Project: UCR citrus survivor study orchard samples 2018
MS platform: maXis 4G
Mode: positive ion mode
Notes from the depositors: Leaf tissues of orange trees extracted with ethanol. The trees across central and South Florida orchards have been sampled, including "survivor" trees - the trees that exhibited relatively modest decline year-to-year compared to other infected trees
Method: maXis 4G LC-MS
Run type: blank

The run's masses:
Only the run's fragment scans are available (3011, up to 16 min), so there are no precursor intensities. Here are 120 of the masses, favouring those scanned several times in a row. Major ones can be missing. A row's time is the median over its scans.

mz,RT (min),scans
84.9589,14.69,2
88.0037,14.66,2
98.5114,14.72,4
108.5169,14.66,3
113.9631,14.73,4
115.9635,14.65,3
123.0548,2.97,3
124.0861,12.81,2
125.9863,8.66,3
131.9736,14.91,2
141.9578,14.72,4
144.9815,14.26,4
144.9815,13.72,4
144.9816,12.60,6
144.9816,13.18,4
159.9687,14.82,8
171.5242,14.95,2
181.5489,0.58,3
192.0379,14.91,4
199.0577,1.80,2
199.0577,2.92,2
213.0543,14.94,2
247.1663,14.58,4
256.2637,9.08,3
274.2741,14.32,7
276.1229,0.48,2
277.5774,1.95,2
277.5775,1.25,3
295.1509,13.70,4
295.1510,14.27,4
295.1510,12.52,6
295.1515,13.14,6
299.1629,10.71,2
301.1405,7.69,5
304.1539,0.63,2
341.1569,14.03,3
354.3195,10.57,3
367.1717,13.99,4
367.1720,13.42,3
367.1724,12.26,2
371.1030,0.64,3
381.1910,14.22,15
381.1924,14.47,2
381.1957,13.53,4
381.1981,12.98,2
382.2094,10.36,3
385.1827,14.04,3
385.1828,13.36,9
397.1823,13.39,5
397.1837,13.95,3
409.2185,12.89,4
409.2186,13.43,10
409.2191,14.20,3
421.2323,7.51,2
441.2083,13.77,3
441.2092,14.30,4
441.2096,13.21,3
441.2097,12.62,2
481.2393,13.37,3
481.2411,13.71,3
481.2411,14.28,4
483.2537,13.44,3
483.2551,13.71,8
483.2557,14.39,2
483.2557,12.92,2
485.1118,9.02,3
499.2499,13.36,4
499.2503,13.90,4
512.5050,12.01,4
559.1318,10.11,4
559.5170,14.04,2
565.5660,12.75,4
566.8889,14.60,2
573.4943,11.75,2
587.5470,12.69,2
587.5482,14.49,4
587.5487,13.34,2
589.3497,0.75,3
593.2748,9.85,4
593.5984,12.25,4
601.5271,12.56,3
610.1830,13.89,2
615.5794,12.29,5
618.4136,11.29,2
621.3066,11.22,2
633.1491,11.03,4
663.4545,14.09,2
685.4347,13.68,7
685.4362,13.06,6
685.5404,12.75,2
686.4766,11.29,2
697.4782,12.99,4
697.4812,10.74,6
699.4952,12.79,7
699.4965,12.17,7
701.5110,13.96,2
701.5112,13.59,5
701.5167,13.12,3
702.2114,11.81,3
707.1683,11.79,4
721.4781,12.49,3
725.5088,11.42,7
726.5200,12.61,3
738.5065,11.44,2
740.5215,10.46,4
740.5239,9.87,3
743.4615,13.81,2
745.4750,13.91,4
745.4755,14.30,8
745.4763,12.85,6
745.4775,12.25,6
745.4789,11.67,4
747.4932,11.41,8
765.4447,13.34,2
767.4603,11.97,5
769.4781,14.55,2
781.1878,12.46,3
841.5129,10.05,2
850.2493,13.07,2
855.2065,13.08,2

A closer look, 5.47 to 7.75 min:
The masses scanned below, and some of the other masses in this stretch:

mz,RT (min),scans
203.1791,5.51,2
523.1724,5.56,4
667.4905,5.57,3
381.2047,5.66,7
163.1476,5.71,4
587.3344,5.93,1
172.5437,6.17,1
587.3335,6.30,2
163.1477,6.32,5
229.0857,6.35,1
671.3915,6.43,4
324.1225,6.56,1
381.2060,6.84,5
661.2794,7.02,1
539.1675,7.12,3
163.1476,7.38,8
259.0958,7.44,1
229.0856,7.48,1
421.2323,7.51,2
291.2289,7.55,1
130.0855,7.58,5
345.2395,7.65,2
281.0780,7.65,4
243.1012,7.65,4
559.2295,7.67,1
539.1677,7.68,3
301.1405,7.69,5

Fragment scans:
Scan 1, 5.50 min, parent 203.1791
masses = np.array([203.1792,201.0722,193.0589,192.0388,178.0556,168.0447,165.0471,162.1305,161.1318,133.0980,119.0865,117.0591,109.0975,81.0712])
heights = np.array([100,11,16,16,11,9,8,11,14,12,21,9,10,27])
The ion is C15H23+. This scan alone may not settle the call.

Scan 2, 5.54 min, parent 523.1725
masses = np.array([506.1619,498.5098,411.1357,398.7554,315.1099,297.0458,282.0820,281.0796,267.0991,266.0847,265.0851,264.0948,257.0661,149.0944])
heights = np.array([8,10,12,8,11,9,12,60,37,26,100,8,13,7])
Ion C30H28NaO7+, likely [M+Na]+ of C30H28O7; structure open. This scan alone may not settle the call.
Peak formulas, by exact mass: 267.0991: C15H16NaO3+ | 265.0851: C17H13O3+ | 257.0661: C11H13O7+ | 149.0944: C8H14NaO+

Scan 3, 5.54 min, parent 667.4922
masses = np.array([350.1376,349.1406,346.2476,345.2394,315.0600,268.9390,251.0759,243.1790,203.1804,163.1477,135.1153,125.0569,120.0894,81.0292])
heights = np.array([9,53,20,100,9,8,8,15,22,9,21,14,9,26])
Small ions: 163.1477 C12H19+.

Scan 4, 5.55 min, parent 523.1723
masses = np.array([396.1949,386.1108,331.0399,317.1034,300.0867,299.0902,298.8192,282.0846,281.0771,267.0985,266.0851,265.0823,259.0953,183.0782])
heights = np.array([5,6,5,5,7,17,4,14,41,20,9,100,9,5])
Ion C30H28NaO7+, likely [M+Na]+ of C30H28O7; structure open. This scan alone may not settle the call.
Peak formulas, by exact mass: 317.1034: C17H17O6+ | 282.0846: C15H15NaO4+• | 281.0771: C15H14NaO4+ | 267.0985: C15H16NaO3+ | 265.0823: C15H14NaO3+ | 183.0782: C11H12NaO+

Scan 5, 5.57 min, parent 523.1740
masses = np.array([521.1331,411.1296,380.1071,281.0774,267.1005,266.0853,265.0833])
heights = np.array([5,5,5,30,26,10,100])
Ion C30H28NaO7+, likely [M+Na]+ of C30H28O7; structure open. This scan alone may not settle the call.
Peak formulas, by exact mass: 281.0774: C15H14NaO4+ | 265.0833: C15H14NaO3+

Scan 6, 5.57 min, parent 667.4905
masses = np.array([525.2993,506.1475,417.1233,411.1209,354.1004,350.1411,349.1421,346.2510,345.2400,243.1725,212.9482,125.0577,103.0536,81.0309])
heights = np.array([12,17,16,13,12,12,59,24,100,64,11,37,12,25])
Best ion formula, uncertain: C40H68NaO6+.
Peak formulas, by exact mass: 346.2510: C22H34O3+• | 345.2400: C20H34NaO3+ | 243.1725: C15H24NaO+ | 125.0577: C5H10NaO2+ | 103.0536: C8H7+ | 81.0309: C3H6NaO+

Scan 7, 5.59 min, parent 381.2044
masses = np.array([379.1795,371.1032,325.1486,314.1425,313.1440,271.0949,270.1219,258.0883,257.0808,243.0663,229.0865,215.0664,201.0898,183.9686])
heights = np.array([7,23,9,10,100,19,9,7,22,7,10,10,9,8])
Best ion formula, uncertain: C24H29O4+. This scan alone may not settle the call.
Peak formulas, by exact mass: 313.1440: C19H21O4+ | 271.0949: C16H15O4+ | 257.0808: C15H13O4+ | 243.0663: C14H11O4+ | 229.0865: C14H13O3+ | 201.0898: C13H13O2+

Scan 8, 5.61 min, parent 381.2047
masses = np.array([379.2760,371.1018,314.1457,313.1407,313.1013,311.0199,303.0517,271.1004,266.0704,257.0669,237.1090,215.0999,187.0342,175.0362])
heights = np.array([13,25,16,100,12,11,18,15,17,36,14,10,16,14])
Best ion formula, uncertain: C24H29O4+. This scan alone may not settle the call. Much of the strong signal is not assigned to this ion.

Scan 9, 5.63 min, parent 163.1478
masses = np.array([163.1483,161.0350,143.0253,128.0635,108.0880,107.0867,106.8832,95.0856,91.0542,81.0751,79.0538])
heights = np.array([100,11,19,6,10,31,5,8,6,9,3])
The ion is C12H19+. This scan alone may not settle the call.

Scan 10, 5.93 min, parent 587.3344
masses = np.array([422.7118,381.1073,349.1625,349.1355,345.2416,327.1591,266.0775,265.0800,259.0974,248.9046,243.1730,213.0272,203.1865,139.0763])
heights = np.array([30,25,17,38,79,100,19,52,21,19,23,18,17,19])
Best ion formula, uncertain: C35H48NaO6+. This scan alone may not settle the call. Much of the strong signal is not assigned to this ion.

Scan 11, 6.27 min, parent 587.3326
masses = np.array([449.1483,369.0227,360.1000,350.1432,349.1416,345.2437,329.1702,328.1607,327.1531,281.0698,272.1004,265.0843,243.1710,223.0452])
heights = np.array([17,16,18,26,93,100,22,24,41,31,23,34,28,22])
Best ion formula, uncertain: C35H48NaO6+. This scan alone may not settle the call. Much of the strong signal is not assigned to this ion.

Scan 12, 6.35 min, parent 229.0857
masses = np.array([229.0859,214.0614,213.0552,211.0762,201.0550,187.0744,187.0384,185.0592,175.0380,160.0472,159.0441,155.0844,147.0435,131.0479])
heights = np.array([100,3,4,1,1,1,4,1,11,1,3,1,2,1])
The ion is C14H13O3+.
Peak formulas, by exact mass: 229.0859: C14H13O3+ precursor | 214.0614: C13H10O3+• | 213.0552: C13H9O3+ | 211.0762: C14H11O2+ | 201.0550: C12H9O3+ | 187.0744: C12H11O2+ | 187.0384: C11H7O3+ | 185.0592: C12H9O2+ | 175.0380: C10H7O3+ | 159.0441: C10H7O2+ | 147.0435: C9H7O2+

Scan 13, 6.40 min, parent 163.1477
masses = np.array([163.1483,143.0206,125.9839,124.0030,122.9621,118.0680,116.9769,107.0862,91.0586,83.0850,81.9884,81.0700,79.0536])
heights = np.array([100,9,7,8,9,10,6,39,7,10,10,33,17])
The ion is C12H19+.
Peak formulas, by exact mass: 163.1483: C12H19+ precursor | 107.0862: C8H11+ | 83.0850: C6H11+ | 81.0700: C6H9+ | 79.0536: C6H7+

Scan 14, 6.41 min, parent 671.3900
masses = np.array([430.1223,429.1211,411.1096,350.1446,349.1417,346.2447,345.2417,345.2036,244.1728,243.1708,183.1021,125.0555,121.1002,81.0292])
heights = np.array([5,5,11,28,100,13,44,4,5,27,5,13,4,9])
Ion C38H51N6O5+, likely [M+H]+ of C38H50N6O5; structure open. This scan alone may not settle the call.
Peak formulas, by exact mass: 429.1211: C23H17N4O5+ | 411.1096: C25H17NO5+• | 345.2417: C22H33O3+ | 345.2036: C17H25N6O2+ | 243.1708: C12H23N2O3+ | 183.1021: C10H15O3+ | 125.0555: C2H9N2O4+ | 121.1002: C9H13+

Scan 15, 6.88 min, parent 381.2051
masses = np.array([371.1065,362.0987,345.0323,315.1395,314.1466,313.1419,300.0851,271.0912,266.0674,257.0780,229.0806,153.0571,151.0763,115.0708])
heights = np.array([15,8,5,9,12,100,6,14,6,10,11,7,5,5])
Best ion formula, uncertain: C22H30NaO4+. This scan alone may not settle the call.
Peak formulas, by exact mass: 313.1419: C17H22NaO4+ | 257.0780: C13H14NaO4+

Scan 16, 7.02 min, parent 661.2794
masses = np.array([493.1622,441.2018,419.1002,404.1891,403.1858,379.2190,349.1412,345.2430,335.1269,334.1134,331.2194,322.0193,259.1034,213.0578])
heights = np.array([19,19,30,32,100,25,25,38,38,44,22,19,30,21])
Candidate ion formulas, none certain: C33H45N2O10S+, score 0.10.

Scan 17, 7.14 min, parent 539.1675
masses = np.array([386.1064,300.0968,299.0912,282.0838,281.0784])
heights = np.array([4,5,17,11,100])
The ion is C30H28NaO8+.
Peak formulas, by exact mass: 299.0912: C17H15O5+ | 281.0784: C15H14NaO4+

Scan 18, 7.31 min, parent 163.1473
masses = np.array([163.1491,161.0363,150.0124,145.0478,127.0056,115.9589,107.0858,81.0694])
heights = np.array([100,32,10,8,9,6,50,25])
The ion is C12H19+.
Peak formulas, by exact mass: 163.1491: C12H19+ precursor | 107.0858: C8H11+ | 81.0694: C6H9+

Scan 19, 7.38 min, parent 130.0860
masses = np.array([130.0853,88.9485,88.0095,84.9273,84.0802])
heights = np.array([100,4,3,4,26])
Ion C6H12NO2+, likely [M+H]+ of C6H11NO2; structure open.
Peak formulas, by exact mass: 130.0853: C6H12NO2+ precursor | 84.0802: C5H10N+

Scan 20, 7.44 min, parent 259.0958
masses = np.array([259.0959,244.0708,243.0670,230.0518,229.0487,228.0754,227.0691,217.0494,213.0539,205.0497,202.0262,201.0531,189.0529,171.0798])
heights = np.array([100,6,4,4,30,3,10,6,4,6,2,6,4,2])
Ion C15H15O4+, likely [M+H]+ of C15H14O4; structure open. Likely class: Coumarins and derivatives.
Chance of each structure for C15H14O4 [M+H]+: Xanthoxyletin, COc1c2c(cc3oc(=O)ccc13)OC(C)(C)C=C2 (24%) | 5-Methoxyseselin, COc1cc2c(c3oc(=O)ccc13)C=CC(C)(C)O2 (7%) | not listed (69%)
Peak formulas, by exact mass: 259.0959: C15H15O4+ precursor | 229.0487: C13H9O4+ | 227.0691: C14H11O3+ | 217.0494: C12H9O4+ | 213.0539: C13H9O3+ | 205.0497: C11H9O4+ | 171.0798: C12H11O+

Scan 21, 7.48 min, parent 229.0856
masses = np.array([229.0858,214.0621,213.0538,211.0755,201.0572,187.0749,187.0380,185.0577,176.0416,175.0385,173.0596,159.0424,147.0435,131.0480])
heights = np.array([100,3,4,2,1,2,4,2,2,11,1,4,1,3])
Ion C14H13O3+, likely [M+H]+ of C14H12O3; structure open.
Chance of each structure for C14H12O3 [M+H]+: Seselin, CC1(C)C=Cc2c(ccc3ccc(=O)oc23)O1 (19%) | Xanthyletin, CC1(C)C=Cc2cc3ccc(=O)oc3cc2O1 (11%) | not listed (70%)
Peak formulas, by exact mass: 229.0858: C14H13O3+ precursor | 214.0621: C13H10O3+• | 213.0538: C13H9O3+ | 211.0755: C14H11O2+ | 187.0749: C12H11O2+ | 187.0380: C11H7O3+ | 175.0385: C10H7O3+ | 173.0596: C11H9O2+ | 147.0435: C9H7O2+

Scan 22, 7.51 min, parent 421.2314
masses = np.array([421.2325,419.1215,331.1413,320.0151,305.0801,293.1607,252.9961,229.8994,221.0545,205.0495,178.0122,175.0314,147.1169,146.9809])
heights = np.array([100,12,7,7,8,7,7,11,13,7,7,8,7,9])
[M+Na]+ of C18H39O7P; best candidate, uncertain: Tri(butoxyethyl)phosphate, CCCCOCCOP(=O)(OCCOCCCC)OCCOCCCC.

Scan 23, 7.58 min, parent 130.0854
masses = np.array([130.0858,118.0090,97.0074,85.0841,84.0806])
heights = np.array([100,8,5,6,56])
The ion is C6H12NO2+.
Peak formulas, by exact mass: 130.0858: C6H12NO2+ precursor | 84.0806: C5H10N+

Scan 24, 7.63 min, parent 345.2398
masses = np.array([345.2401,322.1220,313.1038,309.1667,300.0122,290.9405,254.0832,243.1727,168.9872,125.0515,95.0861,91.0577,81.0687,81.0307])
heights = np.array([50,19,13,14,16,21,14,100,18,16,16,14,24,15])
Best ion formula, uncertain: C20H34NaO3+. Much of the strong signal is not assigned to this ion.

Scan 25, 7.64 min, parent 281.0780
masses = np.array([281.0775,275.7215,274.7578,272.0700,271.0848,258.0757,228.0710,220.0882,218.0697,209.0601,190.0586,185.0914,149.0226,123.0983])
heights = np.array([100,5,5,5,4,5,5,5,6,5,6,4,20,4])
Best ion formula, uncertain: C15H14NaO4+.

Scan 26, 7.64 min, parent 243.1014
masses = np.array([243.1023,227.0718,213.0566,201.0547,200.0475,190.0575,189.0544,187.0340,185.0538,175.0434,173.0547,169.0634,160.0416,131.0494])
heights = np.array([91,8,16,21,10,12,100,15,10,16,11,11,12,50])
The ion is C15H15O3+. This scan alone may not settle the call.
Chance of each structure for C15H16O4 [M+H-H2O]+: Auraptenol, C=C(C)C(O)Cc1c(OC)ccc2ccc(=O)oc12 (18%) | not listed (82%)
Peak formulas, by exact mass: 243.1023: C15H15O3+ precursor | 201.0547: C12H9O3+ | 200.0475: C12H8O3+• | 189.0544: C11H9O3+ | 131.0494: C9H7O+

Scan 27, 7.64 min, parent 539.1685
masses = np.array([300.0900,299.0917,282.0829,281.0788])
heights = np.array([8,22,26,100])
The ion is C30H28NaO8+.
Peak formulas, by exact mass: 299.0917: C17H15O5+ | 281.0788: C15H14NaO4+

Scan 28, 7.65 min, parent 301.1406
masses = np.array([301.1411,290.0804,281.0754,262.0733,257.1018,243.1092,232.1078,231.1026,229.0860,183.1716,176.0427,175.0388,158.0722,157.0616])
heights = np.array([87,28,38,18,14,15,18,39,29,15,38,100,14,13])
Best ion formula, uncertain: C16H22NaO4+.

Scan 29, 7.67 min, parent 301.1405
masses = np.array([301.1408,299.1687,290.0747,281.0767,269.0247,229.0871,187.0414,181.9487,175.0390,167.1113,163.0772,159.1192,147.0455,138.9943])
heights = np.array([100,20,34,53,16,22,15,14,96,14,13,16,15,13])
Best ion formula, uncertain: C16H22NaO4+. This scan alone may not settle the call. Much of the strong signal is not assigned to this ion.

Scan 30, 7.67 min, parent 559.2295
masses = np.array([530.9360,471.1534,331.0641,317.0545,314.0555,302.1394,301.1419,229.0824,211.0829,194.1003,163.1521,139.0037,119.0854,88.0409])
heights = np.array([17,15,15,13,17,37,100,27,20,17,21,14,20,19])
Small ions: 119.0854 C9H11+.

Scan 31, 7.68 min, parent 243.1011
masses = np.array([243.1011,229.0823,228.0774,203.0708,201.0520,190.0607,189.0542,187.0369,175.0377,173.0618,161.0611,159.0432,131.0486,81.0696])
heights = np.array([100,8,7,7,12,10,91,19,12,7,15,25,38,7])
The ion is C15H15O3+. This scan alone may not settle the call.
Peak formulas, by exact mass: 243.1011: C15H15O3+ precursor | 203.0708: C12H11O3+ | 189.0542: C11H9O3+ | 159.0432: C10H7O2+ | 131.0486: C9H7O+ | 81.0696: C6H9+

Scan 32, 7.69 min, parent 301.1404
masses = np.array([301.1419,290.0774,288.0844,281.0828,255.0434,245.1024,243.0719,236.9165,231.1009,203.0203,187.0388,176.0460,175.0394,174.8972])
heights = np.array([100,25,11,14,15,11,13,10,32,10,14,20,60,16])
Best ion formula, uncertain: C16H22NaO4+.

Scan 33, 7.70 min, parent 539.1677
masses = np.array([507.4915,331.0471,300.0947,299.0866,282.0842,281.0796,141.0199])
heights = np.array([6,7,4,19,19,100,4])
The ion is C30H28NaO8+. This scan alone may not settle the call.

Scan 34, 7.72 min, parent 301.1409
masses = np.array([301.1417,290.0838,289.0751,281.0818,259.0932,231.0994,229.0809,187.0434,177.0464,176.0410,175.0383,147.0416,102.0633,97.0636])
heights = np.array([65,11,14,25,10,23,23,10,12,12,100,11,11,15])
Best ion formula, uncertain: C16H22NaO4+.
Peak formulas, by exact mass: 301.1417: C16H22NaO4+ precursor | 259.0932: C13H16NaO4+ | 231.0994: C12H16NaO3+ | 175.0383: C10H7O3+ | 147.0416: C7H8NaO2+

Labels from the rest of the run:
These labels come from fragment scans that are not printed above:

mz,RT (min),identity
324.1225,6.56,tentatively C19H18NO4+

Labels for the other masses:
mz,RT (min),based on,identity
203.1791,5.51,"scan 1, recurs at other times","probably C15H23+ (perhaps background, or a peak's tail)"
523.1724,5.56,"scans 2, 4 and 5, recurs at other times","probably C30H28O7 [M+Na]+ (perhaps background, or a peak's tail)"
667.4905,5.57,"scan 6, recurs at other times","tentatively C40H68NaO6+ (perhaps background, or a peak's tail)"
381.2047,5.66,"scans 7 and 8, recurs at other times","tentatively C24H29O4+ (perhaps background, or a peak's tail)"
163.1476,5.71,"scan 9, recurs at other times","probably C12H19+ (perhaps background, or a peak's tail)"
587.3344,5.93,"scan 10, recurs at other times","tentatively C35H48NaO6+ (the spectrum may be mixed) (perhaps background, or a peak's tail)"
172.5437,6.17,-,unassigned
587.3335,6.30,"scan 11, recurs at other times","tentatively C35H48NaO6+ (the spectrum may be mixed) (perhaps background, or a peak's tail)"
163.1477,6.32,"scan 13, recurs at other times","C12H19+ (perhaps background, or a peak's tail)"
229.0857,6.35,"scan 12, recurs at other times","C14H13O3+ (perhaps background, or a peak's tail)"
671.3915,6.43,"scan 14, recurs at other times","probably C38H50N6O5 [M+H]+ (perhaps background, or a peak's tail)"
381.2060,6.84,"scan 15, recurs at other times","tentatively C22H30NaO4+ (perhaps background, or a peak's tail)"
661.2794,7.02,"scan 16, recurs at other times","unassigned (perhaps background, or a peak's tail)"
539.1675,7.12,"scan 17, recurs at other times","C30H28NaO8+ (perhaps background, or a peak's tail)"
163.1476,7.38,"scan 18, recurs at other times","C12H19+ (perhaps background, or a peak's tail)"
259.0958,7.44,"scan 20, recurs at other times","probably C15H14O4 [M+H]+ (perhaps background, or a peak's tail)"
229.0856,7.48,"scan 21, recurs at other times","probably C14H12O3 [M+H]+ (perhaps background, or a peak's tail)"
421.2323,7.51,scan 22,"tentatively Tri(butoxyethyl)phosphate, C18H39O7P [M+Na]+, usually a lab contaminant"
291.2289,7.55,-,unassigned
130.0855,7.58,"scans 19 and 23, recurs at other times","probably C6H11NO2 [M+H]+ (perhaps background, or a peak's tail)"
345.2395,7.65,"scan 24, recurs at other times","tentatively C20H34NaO3+ (the spectrum may be mixed) (perhaps background, or a peak's tail)"
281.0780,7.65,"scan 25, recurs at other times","tentatively C15H14NaO4+ (perhaps background, or a peak's tail)"
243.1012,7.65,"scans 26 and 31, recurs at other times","probably C15H15O3+ (perhaps background, or a peak's tail)"
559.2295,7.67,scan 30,unassigned
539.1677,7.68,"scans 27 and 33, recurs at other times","C30H28NaO8+ (perhaps background, or a peak's tail)"
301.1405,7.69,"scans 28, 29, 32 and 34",tentatively C16H22NaO4+